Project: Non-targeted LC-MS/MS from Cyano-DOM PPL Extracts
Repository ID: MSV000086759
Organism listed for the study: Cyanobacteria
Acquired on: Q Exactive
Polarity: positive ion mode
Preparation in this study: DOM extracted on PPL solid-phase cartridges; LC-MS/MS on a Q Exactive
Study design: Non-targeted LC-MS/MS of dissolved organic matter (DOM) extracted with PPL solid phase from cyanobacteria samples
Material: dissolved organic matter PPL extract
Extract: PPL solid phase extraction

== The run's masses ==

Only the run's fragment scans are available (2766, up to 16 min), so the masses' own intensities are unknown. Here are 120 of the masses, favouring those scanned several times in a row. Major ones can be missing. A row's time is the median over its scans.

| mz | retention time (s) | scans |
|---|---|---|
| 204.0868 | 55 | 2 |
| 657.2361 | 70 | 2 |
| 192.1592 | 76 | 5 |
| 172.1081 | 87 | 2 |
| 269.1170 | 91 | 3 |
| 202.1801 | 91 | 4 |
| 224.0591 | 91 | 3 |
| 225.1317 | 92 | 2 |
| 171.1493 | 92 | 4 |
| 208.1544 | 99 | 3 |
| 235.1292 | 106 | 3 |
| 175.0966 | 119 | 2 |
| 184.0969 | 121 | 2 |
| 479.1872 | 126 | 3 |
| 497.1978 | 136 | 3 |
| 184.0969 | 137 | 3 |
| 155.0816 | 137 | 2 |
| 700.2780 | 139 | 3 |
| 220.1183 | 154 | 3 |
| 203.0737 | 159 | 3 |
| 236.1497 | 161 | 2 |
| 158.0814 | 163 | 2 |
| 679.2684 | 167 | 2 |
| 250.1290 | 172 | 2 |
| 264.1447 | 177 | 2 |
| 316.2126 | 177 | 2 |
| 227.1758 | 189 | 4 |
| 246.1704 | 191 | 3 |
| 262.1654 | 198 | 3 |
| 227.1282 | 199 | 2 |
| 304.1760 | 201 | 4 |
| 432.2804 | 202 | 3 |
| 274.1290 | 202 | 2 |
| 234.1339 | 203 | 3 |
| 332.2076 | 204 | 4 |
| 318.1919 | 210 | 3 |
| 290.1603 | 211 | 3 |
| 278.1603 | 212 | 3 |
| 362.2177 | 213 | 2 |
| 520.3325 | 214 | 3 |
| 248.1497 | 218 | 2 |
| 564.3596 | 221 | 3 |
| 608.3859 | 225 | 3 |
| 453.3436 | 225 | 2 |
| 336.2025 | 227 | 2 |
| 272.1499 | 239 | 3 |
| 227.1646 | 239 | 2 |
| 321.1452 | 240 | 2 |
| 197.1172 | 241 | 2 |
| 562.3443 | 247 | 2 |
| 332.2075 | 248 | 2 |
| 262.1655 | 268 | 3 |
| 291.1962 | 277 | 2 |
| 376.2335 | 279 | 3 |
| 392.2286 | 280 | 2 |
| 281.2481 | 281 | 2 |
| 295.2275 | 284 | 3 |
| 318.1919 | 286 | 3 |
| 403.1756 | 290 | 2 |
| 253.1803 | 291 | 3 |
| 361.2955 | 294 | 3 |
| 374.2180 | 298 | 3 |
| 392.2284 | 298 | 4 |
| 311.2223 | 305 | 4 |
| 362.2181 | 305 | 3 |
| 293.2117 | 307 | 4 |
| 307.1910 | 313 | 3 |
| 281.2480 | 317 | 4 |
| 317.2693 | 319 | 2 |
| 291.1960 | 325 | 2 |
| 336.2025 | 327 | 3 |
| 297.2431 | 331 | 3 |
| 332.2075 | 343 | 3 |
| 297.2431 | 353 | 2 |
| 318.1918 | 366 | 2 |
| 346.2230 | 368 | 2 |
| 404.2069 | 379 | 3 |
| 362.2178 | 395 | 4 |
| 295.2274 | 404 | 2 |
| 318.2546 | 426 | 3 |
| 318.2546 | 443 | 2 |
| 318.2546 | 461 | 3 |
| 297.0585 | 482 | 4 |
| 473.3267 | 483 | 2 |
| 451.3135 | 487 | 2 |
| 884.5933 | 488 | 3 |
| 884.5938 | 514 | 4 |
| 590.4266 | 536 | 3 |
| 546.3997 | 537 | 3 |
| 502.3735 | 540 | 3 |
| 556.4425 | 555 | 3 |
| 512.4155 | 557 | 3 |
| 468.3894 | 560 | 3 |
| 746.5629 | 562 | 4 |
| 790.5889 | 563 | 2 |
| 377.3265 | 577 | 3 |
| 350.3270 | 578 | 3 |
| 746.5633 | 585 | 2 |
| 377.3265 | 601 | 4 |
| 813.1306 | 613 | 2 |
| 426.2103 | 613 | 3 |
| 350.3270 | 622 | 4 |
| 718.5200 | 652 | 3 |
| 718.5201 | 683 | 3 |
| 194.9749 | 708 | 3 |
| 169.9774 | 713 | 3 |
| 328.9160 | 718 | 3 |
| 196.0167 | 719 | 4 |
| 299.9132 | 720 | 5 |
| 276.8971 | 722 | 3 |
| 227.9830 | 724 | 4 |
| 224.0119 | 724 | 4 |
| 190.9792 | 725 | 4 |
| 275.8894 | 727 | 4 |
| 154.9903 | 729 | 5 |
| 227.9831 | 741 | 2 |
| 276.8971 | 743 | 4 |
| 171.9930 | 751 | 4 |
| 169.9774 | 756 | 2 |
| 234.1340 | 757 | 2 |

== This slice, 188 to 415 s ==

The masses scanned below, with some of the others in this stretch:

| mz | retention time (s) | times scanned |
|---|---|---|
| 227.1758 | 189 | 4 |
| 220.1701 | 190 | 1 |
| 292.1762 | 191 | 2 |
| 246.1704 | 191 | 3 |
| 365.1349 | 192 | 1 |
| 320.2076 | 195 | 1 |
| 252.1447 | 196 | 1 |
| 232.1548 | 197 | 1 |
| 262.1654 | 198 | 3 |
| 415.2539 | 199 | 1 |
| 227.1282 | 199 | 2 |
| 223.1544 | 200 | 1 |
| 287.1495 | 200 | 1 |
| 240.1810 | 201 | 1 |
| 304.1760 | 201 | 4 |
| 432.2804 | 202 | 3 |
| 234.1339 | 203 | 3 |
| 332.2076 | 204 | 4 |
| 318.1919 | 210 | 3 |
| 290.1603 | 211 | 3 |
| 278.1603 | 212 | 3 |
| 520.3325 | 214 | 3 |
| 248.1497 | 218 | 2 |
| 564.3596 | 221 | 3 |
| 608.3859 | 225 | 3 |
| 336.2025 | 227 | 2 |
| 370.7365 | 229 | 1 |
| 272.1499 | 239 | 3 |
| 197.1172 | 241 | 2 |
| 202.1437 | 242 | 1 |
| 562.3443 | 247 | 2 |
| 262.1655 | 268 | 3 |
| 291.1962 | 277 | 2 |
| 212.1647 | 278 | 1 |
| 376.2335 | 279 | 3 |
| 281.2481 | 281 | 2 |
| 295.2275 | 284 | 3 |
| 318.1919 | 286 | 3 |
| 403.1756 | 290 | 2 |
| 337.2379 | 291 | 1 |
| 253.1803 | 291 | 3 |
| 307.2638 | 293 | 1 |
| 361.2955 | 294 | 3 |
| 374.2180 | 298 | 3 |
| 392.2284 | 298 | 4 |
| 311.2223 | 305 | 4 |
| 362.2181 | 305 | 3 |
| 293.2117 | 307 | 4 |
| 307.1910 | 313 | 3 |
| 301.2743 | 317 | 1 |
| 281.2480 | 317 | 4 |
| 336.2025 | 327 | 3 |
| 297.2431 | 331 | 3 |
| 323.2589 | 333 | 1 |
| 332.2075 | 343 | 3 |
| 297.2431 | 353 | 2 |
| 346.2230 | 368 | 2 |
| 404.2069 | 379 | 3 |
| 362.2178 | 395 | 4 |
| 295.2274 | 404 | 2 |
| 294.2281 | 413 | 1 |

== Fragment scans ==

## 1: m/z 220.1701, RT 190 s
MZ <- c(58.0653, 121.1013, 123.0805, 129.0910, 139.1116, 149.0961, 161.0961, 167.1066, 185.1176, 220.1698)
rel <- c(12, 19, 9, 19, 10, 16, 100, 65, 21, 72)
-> Best ion formula, uncertain: C14H22NO+. (p = 0.73).
Peak formulas, by exact mass: m/z 58.0653 C3H8N+ | m/z 121.1013 C9H13+ (loss of C5H9NO) | m/z 123.0805 C8H11O+ (loss of C6H11N) | m/z 139.1116 C9H15O+ (loss of C5H7N) | m/z 149.0961 C10H13O+ (loss of C4H9N) | m/z 161.0961 C11H13O+ (loss of C3H9N) | m/z 220.1698 C14H22NO+ (precursor)

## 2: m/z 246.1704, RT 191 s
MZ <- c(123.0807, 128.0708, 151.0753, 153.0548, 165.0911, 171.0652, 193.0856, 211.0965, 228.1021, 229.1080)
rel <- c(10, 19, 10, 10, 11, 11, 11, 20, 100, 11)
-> Composition C12H24NO4+; not identified further. This scan alone may not settle the call. Some main peaks are unassigned, so the spectrum may be mixed.

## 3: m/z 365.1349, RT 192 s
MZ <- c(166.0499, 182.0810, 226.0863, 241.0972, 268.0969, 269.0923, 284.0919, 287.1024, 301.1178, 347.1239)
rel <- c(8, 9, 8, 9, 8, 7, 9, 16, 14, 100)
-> Ion C17H21N2O7+, likely [M+H]+ of C17H20N2O7; structure open. (p = 0.88).
Peak formulas, by exact mass: m/z 166.0499 C8H8NO3+ | m/z 182.0810 C9H12NO3+ | m/z 226.0863 C14H12NO2+ | m/z 241.0972 C14H13N2O2+ | m/z 268.0969 C16H14NO3+ | m/z 269.0923 C15H13N2O3+ | m/z 284.0919 C16H14NO4+ | m/z 287.1024 C15H15N2O4+ (loss of C2H6O3) | m/z 301.1178 C16H17N2O4+ (loss of CH2O2 + H2O) | m/z 347.1239 C17H19N2O6+ (loss of H2O)

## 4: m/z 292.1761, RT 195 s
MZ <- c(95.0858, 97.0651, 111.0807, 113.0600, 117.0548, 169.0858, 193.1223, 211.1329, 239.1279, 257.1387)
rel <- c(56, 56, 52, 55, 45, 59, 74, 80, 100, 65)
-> Ion C13H26NO6+, likely [M+NH4]+ of C13H22O6; structure open. (p = 0.85).
Peak formulas, by exact mass: m/z 95.0858 C7H11+ | m/z 97.0651 C6H9O+ | m/z 111.0807 C7H11O+ | m/z 113.0600 C6H9O2+ | m/z 117.0548 C5H9O3+ | m/z 193.1223 C12H17O2+ | m/z 211.1329 C12H19O3+ | m/z 239.1279 C13H19O4+ (loss of 2 H2O + NH3) | m/z 257.1387 C13H21O5+ (loss of H2O + NH3)

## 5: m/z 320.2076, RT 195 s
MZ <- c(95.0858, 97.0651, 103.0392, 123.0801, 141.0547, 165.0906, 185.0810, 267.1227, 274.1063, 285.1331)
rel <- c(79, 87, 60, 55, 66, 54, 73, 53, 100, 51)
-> Best ion formula, uncertain: C15H30NO6+. This spectrum alone may not be enough to confirm it. (p = 0.64).
Peak formulas, by exact mass: m/z 95.0858 C7H11+ | m/z 97.0651 C6H9O+ | m/z 103.0392 C4H7O3+ | m/z 123.0801 C8H11O+ | m/z 141.0547 C7H9O3+ | m/z 165.0906 C10H13O2+

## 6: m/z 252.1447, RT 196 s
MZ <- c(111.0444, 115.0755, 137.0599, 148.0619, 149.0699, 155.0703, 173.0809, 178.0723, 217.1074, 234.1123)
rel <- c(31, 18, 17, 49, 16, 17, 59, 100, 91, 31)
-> Composition C10H22NO6+; not identified further. (p = 0.99).
Peak formulas, by exact mass: m/z 111.0444 C6H7O2+ | m/z 115.0755 C6H11O2+ | m/z 137.0599 C8H9O2+ | m/z 155.0703 C8H11O3+ | m/z 173.0809 C8H13O4+ | m/z 217.1074 C10H17O5+ (loss of H2O + NH3)

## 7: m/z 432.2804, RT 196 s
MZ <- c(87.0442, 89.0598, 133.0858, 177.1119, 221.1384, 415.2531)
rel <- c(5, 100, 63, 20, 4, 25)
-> Likely Nonaethylene glycol, OCCOCCOCCOCCOCCOCCOCCOCCOCCO (C18H38O10, [M+NH4]+). (p = 0.88). Class: Organooxygen compounds.
Peak formulas, by exact mass: m/z 87.0442 C4H7O2+ | m/z 89.0598 C4H9O2+ from *CCOCCO | m/z 133.0858 C6H13O3+ from *CCOCCOCCO | m/z 177.1119 C8H17O4+ from *CCOCCOCCOCCO | m/z 221.1384 C10H21O5+ from *CCOCCOCCOCCOCCO | m/z 415.2531 C18H39O10+ (loss of NH3)
Ranked candidates for C18H38O10 [M+NH4]+: Nonaethylene glycol, OCCOCCOCCOCCOCCOCCOCCOCCOCCO, p=88% | something else, p=12%

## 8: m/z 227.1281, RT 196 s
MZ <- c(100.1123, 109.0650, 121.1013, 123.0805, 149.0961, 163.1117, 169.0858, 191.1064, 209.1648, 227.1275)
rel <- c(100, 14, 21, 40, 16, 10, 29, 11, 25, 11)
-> Ion C12H19O4+, likely [M+H]+ of C12H18O4; structure open. (p = 0.83).
Peak formulas, by exact mass: m/z 109.0650 C7H9O+ | m/z 121.1013 C9H13+ | m/z 123.0805 C8H11O+ | m/z 149.0961 C10H13O+ (loss of C2H6O3) | m/z 163.1117 C11H15O+ (loss of CH2O2 + H2O) | m/z 169.0858 C9H13O3+ (loss of C3H6O) | m/z 191.1064 C12H15O2+ (loss of 2 H2O) | m/z 227.1275 C12H19O4+ (precursor)

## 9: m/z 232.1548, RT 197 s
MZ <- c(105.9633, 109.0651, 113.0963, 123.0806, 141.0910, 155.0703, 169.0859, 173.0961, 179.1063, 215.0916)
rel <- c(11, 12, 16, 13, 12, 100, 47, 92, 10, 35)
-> Ion C11H22NO4+, likely [M+NH4]+ of C11H18O4; structure open. (p = 0.78).
Peak formulas, by exact mass: m/z 109.0651 C7H9O+ | m/z 113.0963 C7H13O+ | m/z 123.0806 C8H11O+ | m/z 141.0910 C8H13O2+ (loss of C3H9NO2) | m/z 155.0703 C8H11O3+ | m/z 169.0859 C9H13O3+ | m/z 179.1063 C11H15O2+ (loss of 2 H2O + NH3)

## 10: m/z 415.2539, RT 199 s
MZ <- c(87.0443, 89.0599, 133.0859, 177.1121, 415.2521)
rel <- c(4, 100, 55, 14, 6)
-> Comes out with scan 7, and the two masses fit one molecule, C18H38O10, as [M+NH4]+ there and [M+H]+ here. Formula C18H38O10, ion [M+H]+. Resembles Nonaethylene glycol (OCCOCCOCCOCCOCCOCCOCCOCCOCCO) but not peak for peak; possibly an isomer. (Organic oxygen compounds / Organooxygen compounds).
Peak formulas, by exact mass: m/z 87.0443 C4H7O2+ | m/z 89.0599 C4H9O2+ | m/z 133.0859 C6H13O3+ | m/z 177.1121 C8H17O4+ | m/z 415.2521 C18H39O10+ (precursor)

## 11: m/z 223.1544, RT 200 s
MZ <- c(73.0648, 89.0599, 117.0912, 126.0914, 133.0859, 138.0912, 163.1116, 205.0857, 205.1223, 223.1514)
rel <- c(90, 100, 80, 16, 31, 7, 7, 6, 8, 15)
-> Likely 3,6,9,12-Tetraoxatetradecan-1-ol, CCOCCOCCOCCOCCO (C10H22O5, [M+H]+). (p = 0.71). Class: Organooxygen compounds.
Peak formulas, by exact mass: m/z 73.0648 C4H9O+ from *CCOCC | m/z 89.0599 C4H9O2+ | m/z 117.0912 C6H13O2+ from *CCOCCOCC | m/z 133.0859 C6H13O3+ (loss of C4H10O2)
Ranked candidates for C10H22O5 [M+H]+: 3,6,9,12-Tetraoxatetradecan-1-ol, CCOCCOCCOCCOCCO, p=71% | something else, p=29%

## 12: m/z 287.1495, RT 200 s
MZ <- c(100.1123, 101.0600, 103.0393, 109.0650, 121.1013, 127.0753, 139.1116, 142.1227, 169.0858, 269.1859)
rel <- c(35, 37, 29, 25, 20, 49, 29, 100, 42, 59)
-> Ion C14H23O6+, likely [M+H]+ of C14H22O6; structure open. This scan alone may not settle the call. (p = 0.84).
Peak formulas, by exact mass: m/z 101.0600 C5H9O2+ | m/z 103.0393 C4H7O3+ | m/z 109.0650 C7H9O+ | m/z 121.1013 C9H13+ | m/z 127.0753 C7H11O2+ | m/z 139.1116 C9H15O+ | m/z 169.0858 C9H13O3+

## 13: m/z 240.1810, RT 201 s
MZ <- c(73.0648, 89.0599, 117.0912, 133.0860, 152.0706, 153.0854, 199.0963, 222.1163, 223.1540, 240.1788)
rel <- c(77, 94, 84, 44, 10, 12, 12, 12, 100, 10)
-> Elutes with scan 11, and the two masses fit one molecule, C10H22O5, as [M+H]+ there and [M+NH4]+ here. Tentatively 3,6,9,12-Tetraoxatetradecan-1-ol, CCOCCOCCOCCOCCO (C10H22O5, [M+NH4]+). (p = 0.50). Class: Organooxygen compounds.
Peak formulas, by exact mass: m/z 73.0648 C4H9O+ | m/z 89.0599 C4H9O2+ | m/z 117.0912 C6H13O2+ | m/z 223.1540 C10H23O5+ (loss of NH3) | m/z 240.1788 C10H26NO5+ (precursor)
Ranked candidates for C10H22O5 [M+NH4]+: 3,6,9,12-Tetraoxatetradecan-1-ol, CCOCCOCCOCCOCCO, p=50% | something else, p=50%

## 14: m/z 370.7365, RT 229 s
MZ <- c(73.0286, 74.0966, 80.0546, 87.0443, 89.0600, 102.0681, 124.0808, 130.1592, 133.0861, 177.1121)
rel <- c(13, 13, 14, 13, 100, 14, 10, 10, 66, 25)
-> Low-mass fragments fit 130.1592 C8H20N+, 89.0600 C4H9O2+, 87.0443 C4H7O2+, 74.0966 C4H12N+, 73.0286 C3H5O2+. No formula scored well. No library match.

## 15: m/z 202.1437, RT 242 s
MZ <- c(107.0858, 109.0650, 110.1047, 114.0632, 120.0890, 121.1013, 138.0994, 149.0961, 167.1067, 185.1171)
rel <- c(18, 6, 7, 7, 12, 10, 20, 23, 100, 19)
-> Ion C10H20NO3+, likely [M+NH4]+ of C10H16O3; structure open. (p = 0.96).
Peak formulas, by exact mass: m/z 107.0858 C8H11+ | m/z 109.0650 C7H9O+ | m/z 121.1013 C9H13+ | m/z 149.0961 C10H13O+ (loss of 2 H2O + NH3) | m/z 167.1067 C10H15O2+ (loss of H2O + NH3) | m/z 185.1171 C10H17O3+ (loss of NH3)

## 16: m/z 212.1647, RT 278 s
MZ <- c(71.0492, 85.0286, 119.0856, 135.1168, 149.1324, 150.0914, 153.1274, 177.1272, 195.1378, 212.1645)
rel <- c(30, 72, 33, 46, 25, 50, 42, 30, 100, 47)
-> Composition C12H22NO2+; not identified further. (p = 0.96).
Peak formulas, by exact mass: m/z 71.0492 C4H7O+ | m/z 85.0286 C4H5O2+ | m/z 119.0856 C9H11+ | m/z 135.1168 C10H15+ (loss of C2H7NO2) | m/z 149.1324 C11H17+ (loss of CH5NO2) | m/z 150.0914 C9H12NO+ | m/z 153.1274 C10H17O+ (loss of C2H5NO) | m/z 177.1272 C12H17O+ (loss of H2O + NH3) | m/z 195.1378 C12H19O2+ (loss of NH3) | m/z 212.1645 C12H22NO2+ (precursor)

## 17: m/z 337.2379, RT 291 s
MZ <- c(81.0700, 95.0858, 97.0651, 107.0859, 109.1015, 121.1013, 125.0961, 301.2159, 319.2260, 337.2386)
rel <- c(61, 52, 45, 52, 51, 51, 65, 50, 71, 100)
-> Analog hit: FA 18:4;O | [M+H]+ | delta +44.0262 | +C2H4O. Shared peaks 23, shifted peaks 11. Formula C20H32O4, [M+H]+. The scaffold is a hypothesis.
Peak formulas, by exact mass: m/z 81.0700 C6H9+ | m/z 95.0858 C7H11+ | m/z 97.0651 C6H9O+ | m/z 107.0859 C8H11+ | m/z 109.1015 C8H13+ | m/z 121.1013 C9H13+ | m/z 125.0961 C8H13O+ | m/z 301.2159 C20H29O2+ (loss of 2 H2O) | m/z 319.2260 C20H31O3+ (loss of H2O) | m/z 337.2386 C20H33O4+ (precursor)

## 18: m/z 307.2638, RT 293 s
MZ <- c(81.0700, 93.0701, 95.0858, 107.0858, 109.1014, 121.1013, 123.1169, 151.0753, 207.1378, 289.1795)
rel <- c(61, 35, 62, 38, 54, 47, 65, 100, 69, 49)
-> Composition C20H35O2+; not identified further. (p = 1.00).
Peak formulas, by exact mass: m/z 81.0700 C6H9+ | m/z 93.0701 C7H9+ | m/z 95.0858 C7H11+ | m/z 107.0858 C8H11+ | m/z 109.1014 C8H13+ | m/z 121.1013 C9H13+ | m/z 123.1169 C9H15+ | m/z 151.0753 C9H11O2+ | m/z 207.1378 C13H19O2+

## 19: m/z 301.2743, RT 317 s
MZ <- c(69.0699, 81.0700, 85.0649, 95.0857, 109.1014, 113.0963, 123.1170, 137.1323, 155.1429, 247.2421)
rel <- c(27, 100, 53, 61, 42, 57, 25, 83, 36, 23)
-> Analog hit: FA 18:1 | [M+H]+ | delta +18.0106 | +H2O. (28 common, 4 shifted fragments) Ion formula C18H37O3+. The scaffold is a hypothesis.
Peak formulas, by exact mass: m/z 69.0699 C5H9+ | m/z 81.0700 C6H9+ | m/z 85.0649 C5H9O+ | m/z 95.0857 C7H11+ | m/z 109.1014 C8H13+ | m/z 113.0963 C7H13O+ | m/z 123.1170 C9H15+ | m/z 137.1323 C10H17+ | m/z 155.1429 C10H19O+ | m/z 247.2421 C18H31+ (loss of 3 H2O)

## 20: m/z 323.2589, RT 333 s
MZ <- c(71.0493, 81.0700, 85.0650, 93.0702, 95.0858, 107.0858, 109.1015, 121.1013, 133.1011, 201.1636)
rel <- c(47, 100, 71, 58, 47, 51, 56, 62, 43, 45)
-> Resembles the [M+H]+ spectrum of Androstane-3,17-diol (CC12CCC3C(CCC4CC(O)CCC43C)C1CCC2O, m/z 293.2475); the precursor differs by +CH2O. 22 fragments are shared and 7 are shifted. So [M+H]+ of C20H34O3. Treat the relationship as a lead only.
Peak formulas, by exact mass: m/z 71.0493 C4H7O+ | m/z 81.0700 C6H9+ | m/z 85.0650 C5H9O+ | m/z 93.0702 C7H9+ | m/z 95.0858 C7H11+ | m/z 107.0858 C8H11+ | m/z 109.1015 C8H13+ | m/z 121.1013 C9H13+ | m/z 133.1011 C10H13+

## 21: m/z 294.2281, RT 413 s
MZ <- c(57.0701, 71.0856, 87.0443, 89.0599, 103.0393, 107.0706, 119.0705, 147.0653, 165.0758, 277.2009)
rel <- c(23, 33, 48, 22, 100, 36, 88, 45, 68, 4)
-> Ion C14H32NO5+, likely [M+NH4]+ of C14H28O5; structure open. (p = 1.00).
Peak formulas, by exact mass: m/z 57.0701 C4H9+ | m/z 71.0856 C5H11+ | m/z 87.0443 C4H7O2+ | m/z 89.0599 C4H9O2+ | m/z 103.0393 C4H7O3+ | m/z 107.0706 C4H11O3+ | m/z 119.0705 C5H11O3+ | m/z 147.0653 C6H11O4+ | m/z 165.0758 C6H13O5+ | m/z 277.2009 C14H29O5+ (loss of NH3)
Ranked candidates for C14H28O5 [M+NH4]+: CCCCCCCCOC(=O)COCCOCCO (in silico), p=13% | 2-[2-(2-octoxyethoxy)ethoxy]acetic acid, CCCCCCCCOCCOCCOCC(=O)O, p=4% | something else, p=83%

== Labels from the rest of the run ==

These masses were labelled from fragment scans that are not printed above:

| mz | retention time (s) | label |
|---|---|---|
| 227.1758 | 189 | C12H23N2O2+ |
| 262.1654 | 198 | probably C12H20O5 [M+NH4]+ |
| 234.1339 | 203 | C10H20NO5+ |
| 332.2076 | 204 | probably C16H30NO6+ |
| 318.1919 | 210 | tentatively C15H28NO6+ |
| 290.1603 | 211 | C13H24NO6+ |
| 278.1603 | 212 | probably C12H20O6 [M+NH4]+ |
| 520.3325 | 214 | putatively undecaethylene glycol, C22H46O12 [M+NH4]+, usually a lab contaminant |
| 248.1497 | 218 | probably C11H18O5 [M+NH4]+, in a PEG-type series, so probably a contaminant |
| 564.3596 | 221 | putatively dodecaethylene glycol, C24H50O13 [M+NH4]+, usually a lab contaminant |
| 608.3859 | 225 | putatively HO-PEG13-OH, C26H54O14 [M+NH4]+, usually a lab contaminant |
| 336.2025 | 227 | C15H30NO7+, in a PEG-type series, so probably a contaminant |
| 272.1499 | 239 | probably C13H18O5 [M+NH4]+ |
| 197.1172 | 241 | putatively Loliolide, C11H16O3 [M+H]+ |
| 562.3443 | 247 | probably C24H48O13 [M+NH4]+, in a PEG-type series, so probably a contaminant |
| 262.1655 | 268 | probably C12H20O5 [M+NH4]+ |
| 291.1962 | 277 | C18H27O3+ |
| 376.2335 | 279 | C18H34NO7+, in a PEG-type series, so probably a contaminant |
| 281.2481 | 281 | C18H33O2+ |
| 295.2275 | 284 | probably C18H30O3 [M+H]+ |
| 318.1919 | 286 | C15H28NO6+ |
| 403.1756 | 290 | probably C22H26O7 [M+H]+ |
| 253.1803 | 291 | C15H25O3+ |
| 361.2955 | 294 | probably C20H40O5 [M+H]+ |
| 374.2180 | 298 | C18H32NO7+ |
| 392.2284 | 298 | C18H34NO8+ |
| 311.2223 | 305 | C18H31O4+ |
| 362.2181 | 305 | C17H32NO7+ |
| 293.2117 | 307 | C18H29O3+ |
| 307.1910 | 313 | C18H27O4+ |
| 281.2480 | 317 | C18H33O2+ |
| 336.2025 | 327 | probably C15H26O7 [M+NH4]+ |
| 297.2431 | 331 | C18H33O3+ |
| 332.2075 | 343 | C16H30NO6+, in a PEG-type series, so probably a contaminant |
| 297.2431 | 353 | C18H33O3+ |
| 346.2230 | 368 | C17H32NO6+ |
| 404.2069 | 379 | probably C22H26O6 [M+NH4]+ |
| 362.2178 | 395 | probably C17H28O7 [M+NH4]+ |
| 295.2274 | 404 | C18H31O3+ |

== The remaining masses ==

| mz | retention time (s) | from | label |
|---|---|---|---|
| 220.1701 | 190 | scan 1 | tentatively C14H22NO+ |
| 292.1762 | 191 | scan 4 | probably C13H22O6 [M+NH4]+, in a PEG-type series, so probably a contaminant |
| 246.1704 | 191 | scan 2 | probably C12H24NO4+ (the spectrum may be mixed) |
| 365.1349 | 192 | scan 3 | probably C17H20N2O7 [M+H]+ |
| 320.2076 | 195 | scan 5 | tentatively C15H30NO6+ |
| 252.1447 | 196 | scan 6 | C10H22NO6+ |
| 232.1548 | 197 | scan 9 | probably C11H18O4 [M+NH4]+ |
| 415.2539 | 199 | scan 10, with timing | probably [M+H]+ of the molecule that gives 432.2804 (likely Nonaethylene glycol), usually a lab contaminant |
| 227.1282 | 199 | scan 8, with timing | probably [M+H-H2O]+ of the molecule that gives 262.1654 (C12H20O5) |
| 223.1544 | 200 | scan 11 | likely 3,6,9,12-Tetraoxatetradecan-1-ol, C10H22O5 [M+H]+, usually a lab contaminant |
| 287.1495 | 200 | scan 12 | probably C14H22O6 [M+H]+ |
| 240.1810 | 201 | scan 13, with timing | probably [M+NH4]+ of the molecule that gives 223.1544 (likely 3,6,9,12-Tetraoxatetradecan-1-ol), usually a lab contaminant |
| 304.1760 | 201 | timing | probably [M+NH4]+ of the molecule that gives 287.1495 (C14H22O6) |
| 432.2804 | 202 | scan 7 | likely Nonaethylene glycol, C18H38O10 [M+NH4]+, usually a lab contaminant |
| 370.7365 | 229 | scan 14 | unknown |
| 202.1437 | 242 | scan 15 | probably C10H16O3 [M+NH4]+ |
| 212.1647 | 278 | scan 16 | C12H22NO2+ |
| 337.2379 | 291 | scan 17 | probably C20H32O4 [M+H]+ |
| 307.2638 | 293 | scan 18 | C20H35O2+ |
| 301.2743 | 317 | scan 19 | C18H37O3+ |
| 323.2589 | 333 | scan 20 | probably C20H34O3 [M+H]+ |
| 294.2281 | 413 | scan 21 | probably C14H28O5 [M+NH4]+ |

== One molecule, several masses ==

- At 198 s, 2 masses probably come from one molecule, C12H20O5: 262.1654 [M+NH4]+ and 227.1282 [M+H-H2O]+.
- At 200 s, 2 masses probably come from one molecule, likely 3,6,9,12-Tetraoxatetradecan-1-ol (C10H22O5), usually a lab contaminant: 223.1544 [M+H]+ and 240.1810 [M+NH4]+.
- At 200 s, 2 masses probably come from one molecule, C14H22O6: 287.1495 [M+H]+ and 304.1760 [M+NH4]+.
- At 202 s, 2 masses probably come from one molecule, likely Nonaethylene glycol (C18H38O10), usually a lab contaminant: 432.2804 [M+NH4]+ and 415.2539 [M+H]+.